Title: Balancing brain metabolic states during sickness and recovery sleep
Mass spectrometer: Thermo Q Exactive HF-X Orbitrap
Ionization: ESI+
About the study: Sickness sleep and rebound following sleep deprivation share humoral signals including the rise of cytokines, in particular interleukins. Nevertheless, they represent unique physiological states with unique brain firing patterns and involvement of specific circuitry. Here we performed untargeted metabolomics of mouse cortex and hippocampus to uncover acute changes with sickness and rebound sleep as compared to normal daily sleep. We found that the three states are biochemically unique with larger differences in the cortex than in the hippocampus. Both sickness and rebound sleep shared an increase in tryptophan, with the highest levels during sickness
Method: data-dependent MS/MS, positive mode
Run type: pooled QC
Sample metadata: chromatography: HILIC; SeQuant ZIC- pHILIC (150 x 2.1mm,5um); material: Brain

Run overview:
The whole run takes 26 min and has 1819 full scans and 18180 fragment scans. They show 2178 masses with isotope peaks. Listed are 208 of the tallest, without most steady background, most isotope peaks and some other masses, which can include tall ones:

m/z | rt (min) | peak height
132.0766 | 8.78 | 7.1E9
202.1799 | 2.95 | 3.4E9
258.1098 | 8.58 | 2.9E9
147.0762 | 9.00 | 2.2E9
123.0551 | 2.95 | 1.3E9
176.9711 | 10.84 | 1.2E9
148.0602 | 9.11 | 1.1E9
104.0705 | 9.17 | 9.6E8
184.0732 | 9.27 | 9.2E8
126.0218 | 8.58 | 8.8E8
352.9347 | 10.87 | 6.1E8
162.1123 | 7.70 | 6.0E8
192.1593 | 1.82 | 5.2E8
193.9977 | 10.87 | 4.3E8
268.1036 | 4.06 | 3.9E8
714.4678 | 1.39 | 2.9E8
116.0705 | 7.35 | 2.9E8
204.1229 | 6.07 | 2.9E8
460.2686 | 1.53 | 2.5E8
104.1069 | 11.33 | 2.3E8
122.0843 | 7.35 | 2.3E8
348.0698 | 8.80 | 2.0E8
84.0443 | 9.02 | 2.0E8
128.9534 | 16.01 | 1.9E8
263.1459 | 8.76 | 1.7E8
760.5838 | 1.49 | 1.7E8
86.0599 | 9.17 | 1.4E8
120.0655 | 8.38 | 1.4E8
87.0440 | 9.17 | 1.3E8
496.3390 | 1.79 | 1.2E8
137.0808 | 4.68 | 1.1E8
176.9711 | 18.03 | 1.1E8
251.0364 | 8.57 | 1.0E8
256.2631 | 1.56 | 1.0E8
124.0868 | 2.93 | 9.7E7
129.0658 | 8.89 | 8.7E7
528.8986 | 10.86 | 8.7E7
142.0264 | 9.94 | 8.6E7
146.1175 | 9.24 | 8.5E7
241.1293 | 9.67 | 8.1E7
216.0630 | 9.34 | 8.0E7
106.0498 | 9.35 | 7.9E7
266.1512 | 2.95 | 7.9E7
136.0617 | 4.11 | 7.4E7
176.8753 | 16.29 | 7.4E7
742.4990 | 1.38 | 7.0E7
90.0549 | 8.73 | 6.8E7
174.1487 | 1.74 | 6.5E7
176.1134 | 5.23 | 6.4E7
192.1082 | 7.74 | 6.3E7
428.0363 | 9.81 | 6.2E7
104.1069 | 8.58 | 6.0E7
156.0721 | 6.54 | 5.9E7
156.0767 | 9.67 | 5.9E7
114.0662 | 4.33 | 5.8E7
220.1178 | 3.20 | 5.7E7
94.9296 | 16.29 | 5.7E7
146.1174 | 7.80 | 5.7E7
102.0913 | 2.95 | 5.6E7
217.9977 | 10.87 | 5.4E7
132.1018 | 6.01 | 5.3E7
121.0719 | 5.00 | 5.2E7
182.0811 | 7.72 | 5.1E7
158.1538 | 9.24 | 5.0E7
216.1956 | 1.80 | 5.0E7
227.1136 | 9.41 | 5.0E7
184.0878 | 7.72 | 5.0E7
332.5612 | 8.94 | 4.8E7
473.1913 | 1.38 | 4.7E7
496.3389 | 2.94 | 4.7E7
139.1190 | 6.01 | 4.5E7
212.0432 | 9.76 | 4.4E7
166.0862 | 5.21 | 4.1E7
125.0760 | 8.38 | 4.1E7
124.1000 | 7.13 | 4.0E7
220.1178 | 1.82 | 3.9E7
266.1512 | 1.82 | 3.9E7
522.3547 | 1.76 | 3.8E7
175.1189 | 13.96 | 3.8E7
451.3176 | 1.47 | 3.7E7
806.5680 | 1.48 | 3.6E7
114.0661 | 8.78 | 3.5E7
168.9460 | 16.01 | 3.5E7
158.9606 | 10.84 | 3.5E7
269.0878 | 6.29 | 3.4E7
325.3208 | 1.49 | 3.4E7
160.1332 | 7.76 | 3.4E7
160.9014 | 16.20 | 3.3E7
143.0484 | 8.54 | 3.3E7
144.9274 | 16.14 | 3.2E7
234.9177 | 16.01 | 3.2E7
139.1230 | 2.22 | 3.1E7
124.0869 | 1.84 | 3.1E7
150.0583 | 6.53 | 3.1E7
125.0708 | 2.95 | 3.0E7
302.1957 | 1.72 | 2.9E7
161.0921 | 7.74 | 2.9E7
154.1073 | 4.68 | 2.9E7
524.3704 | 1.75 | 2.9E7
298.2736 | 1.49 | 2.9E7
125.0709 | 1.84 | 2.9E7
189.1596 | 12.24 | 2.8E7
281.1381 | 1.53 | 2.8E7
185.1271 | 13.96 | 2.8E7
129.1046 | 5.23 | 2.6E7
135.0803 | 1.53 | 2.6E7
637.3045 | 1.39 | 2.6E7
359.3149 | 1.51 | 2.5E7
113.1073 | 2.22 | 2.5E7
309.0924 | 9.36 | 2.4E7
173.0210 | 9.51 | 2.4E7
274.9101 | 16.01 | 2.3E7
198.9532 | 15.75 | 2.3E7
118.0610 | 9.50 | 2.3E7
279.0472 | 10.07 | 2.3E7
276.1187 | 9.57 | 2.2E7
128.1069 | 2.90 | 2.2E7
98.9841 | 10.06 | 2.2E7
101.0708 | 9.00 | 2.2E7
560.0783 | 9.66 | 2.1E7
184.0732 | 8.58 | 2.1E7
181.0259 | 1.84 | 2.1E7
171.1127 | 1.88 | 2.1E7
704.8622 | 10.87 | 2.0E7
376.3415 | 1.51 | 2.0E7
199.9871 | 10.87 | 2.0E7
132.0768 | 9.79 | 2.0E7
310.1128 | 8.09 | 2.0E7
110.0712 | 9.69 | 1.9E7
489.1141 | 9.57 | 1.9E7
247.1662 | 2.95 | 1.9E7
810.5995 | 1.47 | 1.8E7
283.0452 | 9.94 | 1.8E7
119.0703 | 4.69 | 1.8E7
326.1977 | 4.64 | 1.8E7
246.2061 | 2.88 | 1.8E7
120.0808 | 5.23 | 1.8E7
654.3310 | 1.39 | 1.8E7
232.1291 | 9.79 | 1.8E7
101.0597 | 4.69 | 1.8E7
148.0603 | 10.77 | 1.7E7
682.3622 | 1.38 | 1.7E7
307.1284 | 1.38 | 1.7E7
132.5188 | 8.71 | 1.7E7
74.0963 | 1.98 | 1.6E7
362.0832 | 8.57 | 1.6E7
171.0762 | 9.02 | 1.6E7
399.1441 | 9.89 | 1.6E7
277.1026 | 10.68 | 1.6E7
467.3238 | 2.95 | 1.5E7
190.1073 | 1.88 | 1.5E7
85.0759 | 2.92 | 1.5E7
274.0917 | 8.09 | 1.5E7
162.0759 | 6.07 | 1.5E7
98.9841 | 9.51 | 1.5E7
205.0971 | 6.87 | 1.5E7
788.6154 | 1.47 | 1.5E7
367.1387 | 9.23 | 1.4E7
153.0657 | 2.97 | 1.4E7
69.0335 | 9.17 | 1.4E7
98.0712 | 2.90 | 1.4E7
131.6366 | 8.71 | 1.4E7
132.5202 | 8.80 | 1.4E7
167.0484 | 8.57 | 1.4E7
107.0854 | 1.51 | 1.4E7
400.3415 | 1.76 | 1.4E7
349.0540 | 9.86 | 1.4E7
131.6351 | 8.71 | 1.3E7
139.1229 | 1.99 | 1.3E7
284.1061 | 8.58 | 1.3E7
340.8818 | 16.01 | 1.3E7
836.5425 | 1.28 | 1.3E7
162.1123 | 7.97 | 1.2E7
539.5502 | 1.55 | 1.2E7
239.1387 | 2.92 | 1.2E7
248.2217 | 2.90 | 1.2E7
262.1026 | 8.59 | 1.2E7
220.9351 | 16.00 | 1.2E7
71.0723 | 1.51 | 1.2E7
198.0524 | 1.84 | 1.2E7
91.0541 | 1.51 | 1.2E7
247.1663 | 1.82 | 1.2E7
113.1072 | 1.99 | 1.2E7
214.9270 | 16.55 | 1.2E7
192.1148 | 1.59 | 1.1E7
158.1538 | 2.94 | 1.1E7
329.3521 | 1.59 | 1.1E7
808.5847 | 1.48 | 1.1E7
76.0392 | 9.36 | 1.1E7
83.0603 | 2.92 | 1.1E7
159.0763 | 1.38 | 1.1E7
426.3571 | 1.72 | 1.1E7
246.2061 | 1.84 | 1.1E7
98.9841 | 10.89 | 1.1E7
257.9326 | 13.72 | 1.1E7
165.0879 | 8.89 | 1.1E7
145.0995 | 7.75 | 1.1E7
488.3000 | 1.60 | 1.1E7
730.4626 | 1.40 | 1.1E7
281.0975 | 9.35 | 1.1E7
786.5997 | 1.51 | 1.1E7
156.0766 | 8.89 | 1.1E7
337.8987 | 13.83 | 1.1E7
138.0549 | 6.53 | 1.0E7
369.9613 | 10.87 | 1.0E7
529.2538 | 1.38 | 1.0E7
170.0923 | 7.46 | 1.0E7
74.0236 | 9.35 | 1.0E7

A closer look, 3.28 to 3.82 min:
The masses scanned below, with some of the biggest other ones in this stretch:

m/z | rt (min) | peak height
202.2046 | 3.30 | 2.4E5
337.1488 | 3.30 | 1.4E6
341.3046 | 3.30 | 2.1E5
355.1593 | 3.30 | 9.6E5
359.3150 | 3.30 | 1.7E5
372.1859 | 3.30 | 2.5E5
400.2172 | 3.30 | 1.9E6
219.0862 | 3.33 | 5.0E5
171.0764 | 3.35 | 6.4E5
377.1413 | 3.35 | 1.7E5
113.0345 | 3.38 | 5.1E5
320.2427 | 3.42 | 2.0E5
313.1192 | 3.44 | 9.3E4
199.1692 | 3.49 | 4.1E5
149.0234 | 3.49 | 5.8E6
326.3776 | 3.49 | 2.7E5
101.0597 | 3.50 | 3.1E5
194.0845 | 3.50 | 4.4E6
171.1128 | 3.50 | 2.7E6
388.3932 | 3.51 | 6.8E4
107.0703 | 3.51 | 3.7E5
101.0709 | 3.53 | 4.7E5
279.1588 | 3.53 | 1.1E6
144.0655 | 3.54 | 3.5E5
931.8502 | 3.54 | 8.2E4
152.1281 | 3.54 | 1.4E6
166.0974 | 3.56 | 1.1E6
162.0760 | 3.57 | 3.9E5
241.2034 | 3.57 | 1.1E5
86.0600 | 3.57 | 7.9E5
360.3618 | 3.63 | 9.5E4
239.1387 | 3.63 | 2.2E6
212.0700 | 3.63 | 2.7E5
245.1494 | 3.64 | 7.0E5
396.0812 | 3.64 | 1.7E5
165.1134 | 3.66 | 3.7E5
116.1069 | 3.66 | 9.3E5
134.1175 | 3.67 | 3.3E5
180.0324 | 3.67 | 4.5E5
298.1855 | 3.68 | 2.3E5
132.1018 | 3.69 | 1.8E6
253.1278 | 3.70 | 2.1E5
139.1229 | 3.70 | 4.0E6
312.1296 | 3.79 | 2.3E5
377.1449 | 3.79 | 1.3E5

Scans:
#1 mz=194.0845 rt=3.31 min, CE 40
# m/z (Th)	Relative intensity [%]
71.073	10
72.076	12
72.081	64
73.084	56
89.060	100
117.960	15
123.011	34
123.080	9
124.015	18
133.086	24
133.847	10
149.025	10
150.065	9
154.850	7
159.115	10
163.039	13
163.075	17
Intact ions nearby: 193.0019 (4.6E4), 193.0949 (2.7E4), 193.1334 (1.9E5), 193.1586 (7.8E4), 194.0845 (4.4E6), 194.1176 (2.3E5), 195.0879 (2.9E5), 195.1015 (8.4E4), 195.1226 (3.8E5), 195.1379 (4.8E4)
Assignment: Best ion formula, uncertain: C7H16NO3S+. Confidence 0.73.
Fragment ions: 72.081 C4H10N+; 89.060 C4H9O2+; 123.011 C3H7O3S+ (loss of C4H9N); 133.086 C6H13O3+ (loss of CH3NS)

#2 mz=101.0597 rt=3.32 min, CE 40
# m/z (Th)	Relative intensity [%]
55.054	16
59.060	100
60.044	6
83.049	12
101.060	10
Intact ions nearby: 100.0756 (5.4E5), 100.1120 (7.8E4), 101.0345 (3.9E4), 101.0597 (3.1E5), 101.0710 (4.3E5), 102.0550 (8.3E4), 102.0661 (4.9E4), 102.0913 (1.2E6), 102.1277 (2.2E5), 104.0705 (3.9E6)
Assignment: Ion formula C5H9O2+; adduct and structure open. A better scan would help confirm this. Some main peaks are unassigned, so the spectrum may be mixed. The spectrum may be mixed.

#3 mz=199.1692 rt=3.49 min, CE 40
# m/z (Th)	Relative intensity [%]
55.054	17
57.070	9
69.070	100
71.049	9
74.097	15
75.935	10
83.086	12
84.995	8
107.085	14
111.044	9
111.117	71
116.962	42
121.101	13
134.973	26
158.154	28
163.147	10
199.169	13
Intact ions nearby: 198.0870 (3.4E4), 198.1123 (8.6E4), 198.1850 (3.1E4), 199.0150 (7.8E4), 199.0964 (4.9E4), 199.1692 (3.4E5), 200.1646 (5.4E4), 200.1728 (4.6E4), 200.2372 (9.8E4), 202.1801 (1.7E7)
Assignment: Ion formula C12H23O2+; adduct and structure open. Confidence 1.00.
Fragment ions: 55.054 C4H7+; 57.070 C4H9+; 69.070 C5H9+; 71.049 C4H7O+; 83.086 C6H11+; 107.085 C8H11+; 111.117 C8H15+ (loss of C4H8O2); 121.101 C9H13+; 199.169 C12H23O2+ (precursor)

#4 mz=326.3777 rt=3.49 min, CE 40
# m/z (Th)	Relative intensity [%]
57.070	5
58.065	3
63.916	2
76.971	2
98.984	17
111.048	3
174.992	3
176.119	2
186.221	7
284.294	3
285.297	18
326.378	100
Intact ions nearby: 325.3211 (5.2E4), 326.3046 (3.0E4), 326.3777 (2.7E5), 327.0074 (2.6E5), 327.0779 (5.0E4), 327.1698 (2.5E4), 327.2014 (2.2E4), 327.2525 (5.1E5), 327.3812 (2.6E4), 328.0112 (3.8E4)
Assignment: Best ion formula, uncertain: C22H48N+.

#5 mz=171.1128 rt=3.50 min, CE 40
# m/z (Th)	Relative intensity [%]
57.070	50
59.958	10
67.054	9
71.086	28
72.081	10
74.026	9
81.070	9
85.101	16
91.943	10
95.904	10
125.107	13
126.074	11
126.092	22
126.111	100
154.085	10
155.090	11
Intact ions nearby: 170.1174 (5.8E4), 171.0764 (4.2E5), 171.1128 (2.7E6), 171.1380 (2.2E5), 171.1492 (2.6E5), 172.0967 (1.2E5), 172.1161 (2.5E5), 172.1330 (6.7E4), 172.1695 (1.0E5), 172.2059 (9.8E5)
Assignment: Ion formula C8H15N2O2+; adduct and structure open. Some main peaks are unassigned, so the spectrum may be mixed.

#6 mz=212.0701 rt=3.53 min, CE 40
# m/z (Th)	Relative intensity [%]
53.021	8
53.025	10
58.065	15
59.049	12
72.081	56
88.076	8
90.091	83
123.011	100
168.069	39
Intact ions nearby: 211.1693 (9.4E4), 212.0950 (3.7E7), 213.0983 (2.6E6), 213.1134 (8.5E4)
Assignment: Low-mass fragments fit 90.091 C4H12NO+, 88.076 C4H10NO+, 72.081 C4H10N+, 59.049 C3H7O+, 58.065 C3H8N+. The spectrum may be mixed.

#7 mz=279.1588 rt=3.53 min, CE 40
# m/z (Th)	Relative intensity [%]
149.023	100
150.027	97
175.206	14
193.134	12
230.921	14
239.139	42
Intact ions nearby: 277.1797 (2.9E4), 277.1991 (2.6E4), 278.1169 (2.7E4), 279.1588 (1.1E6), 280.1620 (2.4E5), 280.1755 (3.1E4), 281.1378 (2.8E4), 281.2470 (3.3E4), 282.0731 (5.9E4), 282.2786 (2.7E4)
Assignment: C16H23O4+; most likely C16H22O4 as [M+H]+. No structure assigned. Some main peaks are unassigned, so the spectrum may be mixed.

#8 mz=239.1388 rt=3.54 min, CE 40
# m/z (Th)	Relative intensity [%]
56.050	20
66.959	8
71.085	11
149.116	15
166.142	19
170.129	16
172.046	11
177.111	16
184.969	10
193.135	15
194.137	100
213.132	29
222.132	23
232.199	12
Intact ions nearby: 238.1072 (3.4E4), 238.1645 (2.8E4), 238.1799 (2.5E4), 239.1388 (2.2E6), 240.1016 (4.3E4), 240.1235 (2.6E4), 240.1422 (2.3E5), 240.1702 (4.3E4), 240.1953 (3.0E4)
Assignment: Low-mass fragments fit 170.129 C8H16N3O+, 71.085 C5H11+, 56.050 C3H6N+.

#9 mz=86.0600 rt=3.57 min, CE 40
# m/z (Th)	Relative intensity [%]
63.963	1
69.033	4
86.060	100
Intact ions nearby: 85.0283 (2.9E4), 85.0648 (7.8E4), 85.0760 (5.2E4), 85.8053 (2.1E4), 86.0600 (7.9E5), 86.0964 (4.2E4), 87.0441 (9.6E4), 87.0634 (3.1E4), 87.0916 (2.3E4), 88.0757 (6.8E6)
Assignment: Ion formula C4H8NO+; adduct and structure open. A better scan would help confirm this. Confidence 0.98.
Fragment ions: 69.033 C4H5O+ (loss of NH3); 86.060 C4H8NO+ (precursor)

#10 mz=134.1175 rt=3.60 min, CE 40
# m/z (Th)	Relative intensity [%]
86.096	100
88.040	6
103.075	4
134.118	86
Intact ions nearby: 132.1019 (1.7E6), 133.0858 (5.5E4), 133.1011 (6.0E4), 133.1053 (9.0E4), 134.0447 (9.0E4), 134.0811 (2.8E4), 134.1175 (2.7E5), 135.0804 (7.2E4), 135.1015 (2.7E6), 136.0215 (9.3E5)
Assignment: Ion formula C6H16NO2+; adduct and structure open. Confidence 0.99.
Fragment ions: 86.096 C5H12N+ (loss of CH4O2); 103.075 C5H11O2+ (loss of CH5N); 134.118 C6H16NO2+ (precursor)

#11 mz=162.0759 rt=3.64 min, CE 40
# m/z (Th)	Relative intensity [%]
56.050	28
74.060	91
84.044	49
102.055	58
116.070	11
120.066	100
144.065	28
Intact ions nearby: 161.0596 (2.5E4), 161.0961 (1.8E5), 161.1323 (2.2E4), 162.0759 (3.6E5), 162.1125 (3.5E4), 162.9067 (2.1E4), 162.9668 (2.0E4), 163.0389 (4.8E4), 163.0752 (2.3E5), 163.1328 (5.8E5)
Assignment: C6H12NO4+; most likely C6H11NO4 as [M+H]+. No structure assigned. Confidence 0.99. Likely class: Carboxylic acids and derivatives.
Structure candidates for C6H11NO4 [M+H]+, most likely first: 0.35 N-acetyl-threonine, CC(=O)NC(C(=O)O)C(C)O; 0.65 not listed
Fragment ions: 56.050 C3H6N+; 74.060 C3H8NO+ (loss of C3H4O3); 84.044 C4H6NO+ (loss of C2H6O3); 102.055 C4H8NO2+ (loss of C2H4O2); 116.070 C5H10NO2+ (loss of CH2O2); 120.066 C4H10NO3+ (loss of C2H2O); 144.065 C6H10NO3+ (loss of H2O)

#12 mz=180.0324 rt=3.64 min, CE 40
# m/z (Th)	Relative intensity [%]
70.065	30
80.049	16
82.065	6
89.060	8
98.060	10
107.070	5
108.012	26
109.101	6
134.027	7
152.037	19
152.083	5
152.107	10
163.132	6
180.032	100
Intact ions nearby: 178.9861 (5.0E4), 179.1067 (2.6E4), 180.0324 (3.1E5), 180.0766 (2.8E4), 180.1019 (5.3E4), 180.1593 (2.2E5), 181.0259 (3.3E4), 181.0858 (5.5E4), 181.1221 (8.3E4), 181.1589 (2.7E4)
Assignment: Ion formula C5H10NO4S+; adduct and structure open. Confidence 0.99.
Fragment ions: 70.065 C4H8N+; 80.049 C5H6N+; 82.065 C5H8N+ (loss of H2O4S); 89.060 C4H9O2+ (loss of CHNO2S); 98.060 C5H8NO+ (loss of H2O3S); 108.012 C2H6NO2S+ (loss of C3H4O2); 134.027 C4H8NO2S+ (loss of CH2O2); 152.037 C4H10NO3S+ (loss of CO); 180.032 C5H10NO4S+ (precursor)

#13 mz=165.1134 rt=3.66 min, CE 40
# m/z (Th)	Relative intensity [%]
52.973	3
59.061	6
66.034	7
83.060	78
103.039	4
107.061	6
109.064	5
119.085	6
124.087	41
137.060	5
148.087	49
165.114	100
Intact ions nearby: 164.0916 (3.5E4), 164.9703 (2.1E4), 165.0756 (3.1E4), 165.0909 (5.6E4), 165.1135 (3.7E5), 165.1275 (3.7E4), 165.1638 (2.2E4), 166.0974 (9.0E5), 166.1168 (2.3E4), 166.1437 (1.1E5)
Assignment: Ion formula C8H13N4+; adduct and structure open. Confidence 1.00.
Fragment ions: 59.061 C2H7N2+; 66.034 C4H4N+ (loss of C4H9N3); 83.060 C4H7N2+ (loss of C4H6N2); 107.061 C6H7N2+ (loss of C2H6N2); 124.087 C6H10N3+ (loss of C2H3N); 148.087 C8H10N3+ (loss of NH3); 165.114 C8H13N4+ (precursor)

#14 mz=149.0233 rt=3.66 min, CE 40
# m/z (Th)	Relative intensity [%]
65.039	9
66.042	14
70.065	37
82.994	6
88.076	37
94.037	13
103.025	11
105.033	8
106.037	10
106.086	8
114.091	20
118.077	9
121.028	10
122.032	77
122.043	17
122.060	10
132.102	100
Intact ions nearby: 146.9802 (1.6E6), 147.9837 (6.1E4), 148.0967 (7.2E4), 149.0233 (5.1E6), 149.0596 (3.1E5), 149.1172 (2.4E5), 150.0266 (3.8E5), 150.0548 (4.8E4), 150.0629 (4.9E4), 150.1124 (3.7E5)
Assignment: Low-mass fragments fit 70.065 C4H8N+.

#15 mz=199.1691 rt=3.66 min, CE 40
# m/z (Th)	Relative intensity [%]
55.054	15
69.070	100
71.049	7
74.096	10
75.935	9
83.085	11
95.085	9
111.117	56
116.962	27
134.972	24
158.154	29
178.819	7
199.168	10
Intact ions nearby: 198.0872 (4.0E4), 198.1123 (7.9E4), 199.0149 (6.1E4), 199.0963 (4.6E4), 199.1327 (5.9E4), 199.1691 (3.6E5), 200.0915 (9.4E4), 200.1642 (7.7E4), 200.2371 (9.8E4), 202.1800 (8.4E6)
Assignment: Ion formula C12H23O2+; adduct and structure open. Confidence 1.00.
Fragment ions: 55.054 C4H7+; 69.070 C5H9+; 71.049 C4H7O+; 83.085 C6H11+; 95.085 C7H11+; 111.117 C8H15+ (loss of C4H8O2); 199.168 C12H23O2+ (precursor)

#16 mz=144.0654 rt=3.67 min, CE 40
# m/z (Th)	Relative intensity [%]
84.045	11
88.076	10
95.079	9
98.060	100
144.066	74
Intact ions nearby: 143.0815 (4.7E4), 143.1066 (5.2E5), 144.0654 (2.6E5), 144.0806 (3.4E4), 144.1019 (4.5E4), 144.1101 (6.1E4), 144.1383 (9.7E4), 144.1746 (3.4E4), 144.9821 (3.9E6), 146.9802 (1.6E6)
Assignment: Ion formula C6H10NO3+; adduct and structure open. Confidence 1.00. Likely class: Carboxylic acids and derivatives. The spectrum may be mixed.
Fragment ions: 84.045 C4H6NO+ (loss of C2H4O2); 88.076 C4H10NO+ (loss of C2O2); 98.060 C5H8NO+ (loss of CH2O2); 144.066 C6H10NO3+ (precursor)

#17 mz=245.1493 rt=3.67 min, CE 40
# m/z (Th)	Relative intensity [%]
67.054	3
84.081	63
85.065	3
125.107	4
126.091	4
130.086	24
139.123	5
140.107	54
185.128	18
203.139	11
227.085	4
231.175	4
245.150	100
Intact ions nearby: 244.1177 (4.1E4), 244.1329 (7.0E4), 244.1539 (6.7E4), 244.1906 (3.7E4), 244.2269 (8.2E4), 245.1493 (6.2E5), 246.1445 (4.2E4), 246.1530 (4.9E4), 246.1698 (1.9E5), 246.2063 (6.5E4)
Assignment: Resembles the [M+H]+ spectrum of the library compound (CCCNCCCCC(NC(C)=O)C(=O)O, m/z 231.1703); the precursor differs by +O -H2. Likely C11H20N2O4, observed as [M+H]+. Probably CH2 oxidized to a carbonyl; the site is not known. The formula is firmer than the structure.
Fragment ions: 84.081 C5H10N+; 85.065 C5H9O+; 126.091 C7H12NO+; 130.086 C6H12NO2+; 140.107 C8H14NO+; 185.128 C9H17N2O2+ (loss of C2H4O2); 203.139 C9H19N2O3+ (loss of C2H2O); 245.150 C11H21N2O4+ (precursor)

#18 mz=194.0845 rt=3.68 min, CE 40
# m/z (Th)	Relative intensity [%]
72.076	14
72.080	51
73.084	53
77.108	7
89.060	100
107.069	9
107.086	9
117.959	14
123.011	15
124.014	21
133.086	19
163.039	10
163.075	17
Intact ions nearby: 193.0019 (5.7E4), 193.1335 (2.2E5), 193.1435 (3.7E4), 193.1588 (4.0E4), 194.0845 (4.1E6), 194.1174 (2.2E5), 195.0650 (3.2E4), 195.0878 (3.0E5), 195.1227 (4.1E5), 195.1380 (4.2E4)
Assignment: Best ion formula, uncertain: C7H16NO3S+. Confidence 0.73.
Fragment ions: 72.080 C4H10N+; 89.060 C4H9O2+; 107.069 C4H11O3+ (loss of C3H5NS); 123.011 C3H7O3S+ (loss of C4H9N); 133.086 C6H13O3+ (loss of CH3NS)

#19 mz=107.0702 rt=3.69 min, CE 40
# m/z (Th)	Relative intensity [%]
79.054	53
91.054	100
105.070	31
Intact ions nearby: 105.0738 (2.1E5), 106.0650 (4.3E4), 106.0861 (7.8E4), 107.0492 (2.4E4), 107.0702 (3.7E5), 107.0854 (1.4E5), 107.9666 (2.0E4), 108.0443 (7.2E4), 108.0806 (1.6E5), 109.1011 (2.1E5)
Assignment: C4H11O3+; most likely C4H10O3 as [M+H]+. No structure assigned. Some main peaks are unassigned, so the spectrum may be mixed.

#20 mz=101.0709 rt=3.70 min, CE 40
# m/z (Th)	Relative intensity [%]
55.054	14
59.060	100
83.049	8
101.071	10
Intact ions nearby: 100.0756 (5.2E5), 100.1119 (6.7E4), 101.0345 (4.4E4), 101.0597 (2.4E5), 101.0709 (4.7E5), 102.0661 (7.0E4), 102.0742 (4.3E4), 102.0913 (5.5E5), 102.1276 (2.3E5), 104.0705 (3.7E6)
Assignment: C4H9N2O+; most likely C4H8N2O as [M+H]+. No structure assigned. Confidence 0.98.
Fragment ions: 59.060 C2H7N2+ (loss of C2H2O); 101.071 C4H9N2O+ (precursor)

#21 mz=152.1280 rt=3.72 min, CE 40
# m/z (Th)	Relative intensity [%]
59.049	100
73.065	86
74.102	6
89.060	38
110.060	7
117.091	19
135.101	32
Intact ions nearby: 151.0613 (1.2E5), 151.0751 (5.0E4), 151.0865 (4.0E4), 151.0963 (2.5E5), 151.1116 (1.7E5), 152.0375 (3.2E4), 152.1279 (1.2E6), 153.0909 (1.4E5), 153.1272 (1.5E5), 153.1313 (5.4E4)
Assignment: C6H18NO3+; most likely C6H14O3 as [M+NH4]+. No structure assigned. Confidence 0.96. Likely class: Organooxygen compounds.
Fragment ions: 59.049 C3H7O+; 73.065 C4H9O+; 89.060 C4H9O2+; 117.091 C6H13O2+ (loss of H2O + NH3); 135.101 C6H15O3+ (loss of NH3)

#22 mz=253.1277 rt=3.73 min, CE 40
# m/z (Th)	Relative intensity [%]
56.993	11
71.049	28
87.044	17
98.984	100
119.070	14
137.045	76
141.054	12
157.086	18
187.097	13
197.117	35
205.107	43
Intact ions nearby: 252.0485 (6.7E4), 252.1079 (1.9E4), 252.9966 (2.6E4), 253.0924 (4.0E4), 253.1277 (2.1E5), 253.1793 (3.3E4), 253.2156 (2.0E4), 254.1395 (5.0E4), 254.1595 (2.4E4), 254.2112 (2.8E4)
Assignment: Low-mass fragments fit 137.045 C5H5N4O+, 119.070 C5H11O3+, 87.044 C4H7O2+, 71.049 C4H7O+.

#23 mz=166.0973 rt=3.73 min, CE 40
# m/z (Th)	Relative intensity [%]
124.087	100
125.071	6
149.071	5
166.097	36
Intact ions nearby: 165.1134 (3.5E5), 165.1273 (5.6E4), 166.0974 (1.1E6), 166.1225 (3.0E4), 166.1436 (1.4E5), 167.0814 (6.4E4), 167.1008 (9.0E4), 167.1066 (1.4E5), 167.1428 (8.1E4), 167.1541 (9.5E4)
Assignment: Ion formula C8H12N3O+; adduct and structure open. Confidence 1.00. Likely class: Organonitrogen compounds.
Fragment ions: 124.087 C6H10N3+ (loss of C2H2O); 125.071 C6H9N2O+ (loss of C2H3N); 149.071 C8H9N2O+ (loss of NH3); 166.097 C8H12N3O+ (precursor)

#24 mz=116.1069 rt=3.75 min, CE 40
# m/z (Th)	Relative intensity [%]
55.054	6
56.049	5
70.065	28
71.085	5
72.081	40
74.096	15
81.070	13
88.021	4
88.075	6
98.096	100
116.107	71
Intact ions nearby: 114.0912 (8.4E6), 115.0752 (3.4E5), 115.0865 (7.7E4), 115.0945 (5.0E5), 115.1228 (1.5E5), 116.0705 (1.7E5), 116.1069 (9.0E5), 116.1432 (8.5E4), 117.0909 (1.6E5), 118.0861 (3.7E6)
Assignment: Ion formula C6H14NO+; adduct and structure open. Confidence 1.00.
Fragment ions: 55.054 C4H7+ (loss of C2H7NO); 56.049 C3H6N+ (loss of C3H8O); 70.065 C4H8N+ (loss of C2H6O); 71.085 C5H11+ (loss of CH3NO); 72.081 C4H10N+ (loss of C2H4O); 74.096 C4H12N+ (loss of C2H2O); 81.070 C6H9+ (loss of H2O + NH3); 88.075 C4H10NO+ (loss of C2H4); 98.096 C6H12N+ (loss of H2O); 116.107 C6H14NO+ (precursor)

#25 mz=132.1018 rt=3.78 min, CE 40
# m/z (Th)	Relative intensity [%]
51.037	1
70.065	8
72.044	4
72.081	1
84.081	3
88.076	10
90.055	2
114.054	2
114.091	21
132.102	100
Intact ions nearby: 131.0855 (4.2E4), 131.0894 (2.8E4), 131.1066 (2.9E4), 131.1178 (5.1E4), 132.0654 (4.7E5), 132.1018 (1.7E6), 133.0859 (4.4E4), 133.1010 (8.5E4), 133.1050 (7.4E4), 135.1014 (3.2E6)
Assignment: Ion formula C6H14NO2+; adduct and structure open. Confidence 1.00.
Fragment ions: 70.065 C4H8N+ (loss of C2H6O2); 72.044 C3H6NO+ (loss of C3H8O); 72.081 C4H10N+ (loss of C2H4O2); 84.081 C5H10N+ (loss of CH4O2); 88.076 C4H10NO+ (loss of C2H4O); 90.055 C3H8NO2+ (loss of C3H6); 114.091 C6H12NO+ (loss of H2O); 132.102 C6H14NO2+ (precursor)

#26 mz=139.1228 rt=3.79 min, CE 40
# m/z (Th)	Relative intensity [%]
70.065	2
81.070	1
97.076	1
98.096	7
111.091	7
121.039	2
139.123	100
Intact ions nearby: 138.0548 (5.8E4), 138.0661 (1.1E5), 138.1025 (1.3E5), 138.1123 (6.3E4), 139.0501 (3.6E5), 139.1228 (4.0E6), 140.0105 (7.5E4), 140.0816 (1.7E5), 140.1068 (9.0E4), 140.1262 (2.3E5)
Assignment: Ion formula C8H15N2+; adduct and structure open. Confidence 1.00.
Fragment ions: 70.065 C4H8N+ (loss of C4H7N); 81.070 C6H9+ (loss of C2H6N2); 97.076 C5H9N2+ (loss of C3H6); 98.096 C6H12N+ (loss of C2H3N); 111.091 C6H11N2+ (loss of C2H4); 139.123 C8H15N2+ (precursor)

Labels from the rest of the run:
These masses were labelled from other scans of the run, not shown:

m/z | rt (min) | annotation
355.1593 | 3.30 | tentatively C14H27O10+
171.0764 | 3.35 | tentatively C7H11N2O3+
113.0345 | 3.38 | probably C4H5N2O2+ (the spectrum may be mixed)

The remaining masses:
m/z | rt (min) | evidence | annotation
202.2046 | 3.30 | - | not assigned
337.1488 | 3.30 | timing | probably [M+H-H2O]+ of the molecule that gives 355.1593 (tentatively C14H26O10)
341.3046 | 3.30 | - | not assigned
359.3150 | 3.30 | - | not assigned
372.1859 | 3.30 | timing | probably [M+NH4]+ of the molecule that gives 355.1593 (tentatively C14H26O10)
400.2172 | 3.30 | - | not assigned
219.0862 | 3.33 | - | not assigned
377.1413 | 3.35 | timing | probably [M+Na]+ of the molecule that gives 355.1593 (tentatively C14H26O10)
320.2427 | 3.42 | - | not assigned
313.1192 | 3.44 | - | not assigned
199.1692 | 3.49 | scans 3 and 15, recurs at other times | C12H23O2+ (perhaps background, or a peak's tail)
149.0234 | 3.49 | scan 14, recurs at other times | not assigned (perhaps background, or a peak's tail)
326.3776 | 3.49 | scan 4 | tentatively C22H48N+
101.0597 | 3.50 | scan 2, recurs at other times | probably C5H9O2+ (the spectrum may be mixed) (perhaps background, or a peak's tail)
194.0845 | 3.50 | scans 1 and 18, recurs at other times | tentatively C7H16NO3S+ (perhaps background, or a peak's tail)
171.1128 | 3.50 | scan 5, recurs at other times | probably C8H15N2O2+ (the spectrum may be mixed) (perhaps background, or a peak's tail)
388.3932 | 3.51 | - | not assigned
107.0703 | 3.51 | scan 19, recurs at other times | probably C4H10O3 [M+H]+ (the spectrum may be mixed) (perhaps background, or a peak's tail)
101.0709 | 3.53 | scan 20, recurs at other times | probably C4H8N2O [M+H]+ (perhaps background, or a peak's tail)
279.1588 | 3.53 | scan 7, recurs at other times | probably C16H22O4 [M+H]+ (the spectrum may be mixed) (perhaps background, or a peak's tail)
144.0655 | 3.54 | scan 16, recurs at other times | C6H10NO3+ (the spectrum may be mixed) (perhaps background, or a peak's tail)
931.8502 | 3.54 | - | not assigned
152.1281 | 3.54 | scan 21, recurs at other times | probably C6H14O3 [M+NH4]+ (perhaps background, or a peak's tail)
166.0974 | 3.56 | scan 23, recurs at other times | C8H12N3O+ (perhaps background, or a peak's tail)
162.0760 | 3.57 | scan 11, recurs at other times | probably C6H11NO4 [M+H]+ (perhaps background, or a peak's tail)
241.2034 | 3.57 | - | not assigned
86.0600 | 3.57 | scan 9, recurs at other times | probably C4H8NO+ (perhaps background, or a peak's tail)
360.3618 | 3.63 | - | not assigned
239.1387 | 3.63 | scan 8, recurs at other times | not assigned (perhaps background, or a peak's tail)
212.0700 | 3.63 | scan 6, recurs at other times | not assigned (perhaps background, or a peak's tail)
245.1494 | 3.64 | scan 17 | probably C11H20N2O4 [M+H]+
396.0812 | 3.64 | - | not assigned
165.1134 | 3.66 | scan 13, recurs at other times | C8H13N4+ (perhaps background, or a peak's tail)
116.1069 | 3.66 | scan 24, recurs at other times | C6H14NO+ (perhaps background, or a peak's tail)
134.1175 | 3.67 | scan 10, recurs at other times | C6H16NO2+ (perhaps background, or a peak's tail)
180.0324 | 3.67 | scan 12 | C5H10NO4S+
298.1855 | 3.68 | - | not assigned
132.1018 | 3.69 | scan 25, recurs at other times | C6H14NO2+ (perhaps background, or a peak's tail)
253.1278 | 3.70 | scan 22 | not assigned
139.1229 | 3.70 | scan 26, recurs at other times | C8H15N2+ (perhaps background, or a peak's tail)
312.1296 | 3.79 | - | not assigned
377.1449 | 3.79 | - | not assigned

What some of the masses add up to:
- At 3.30 min, 4 masses probably come from one molecule, C14H26O10: 355.1593 [M+H]+, 377.1413 [M+Na]+, 372.1859 [M+NH4]+ and 337.1488 [M+H-H2O]+.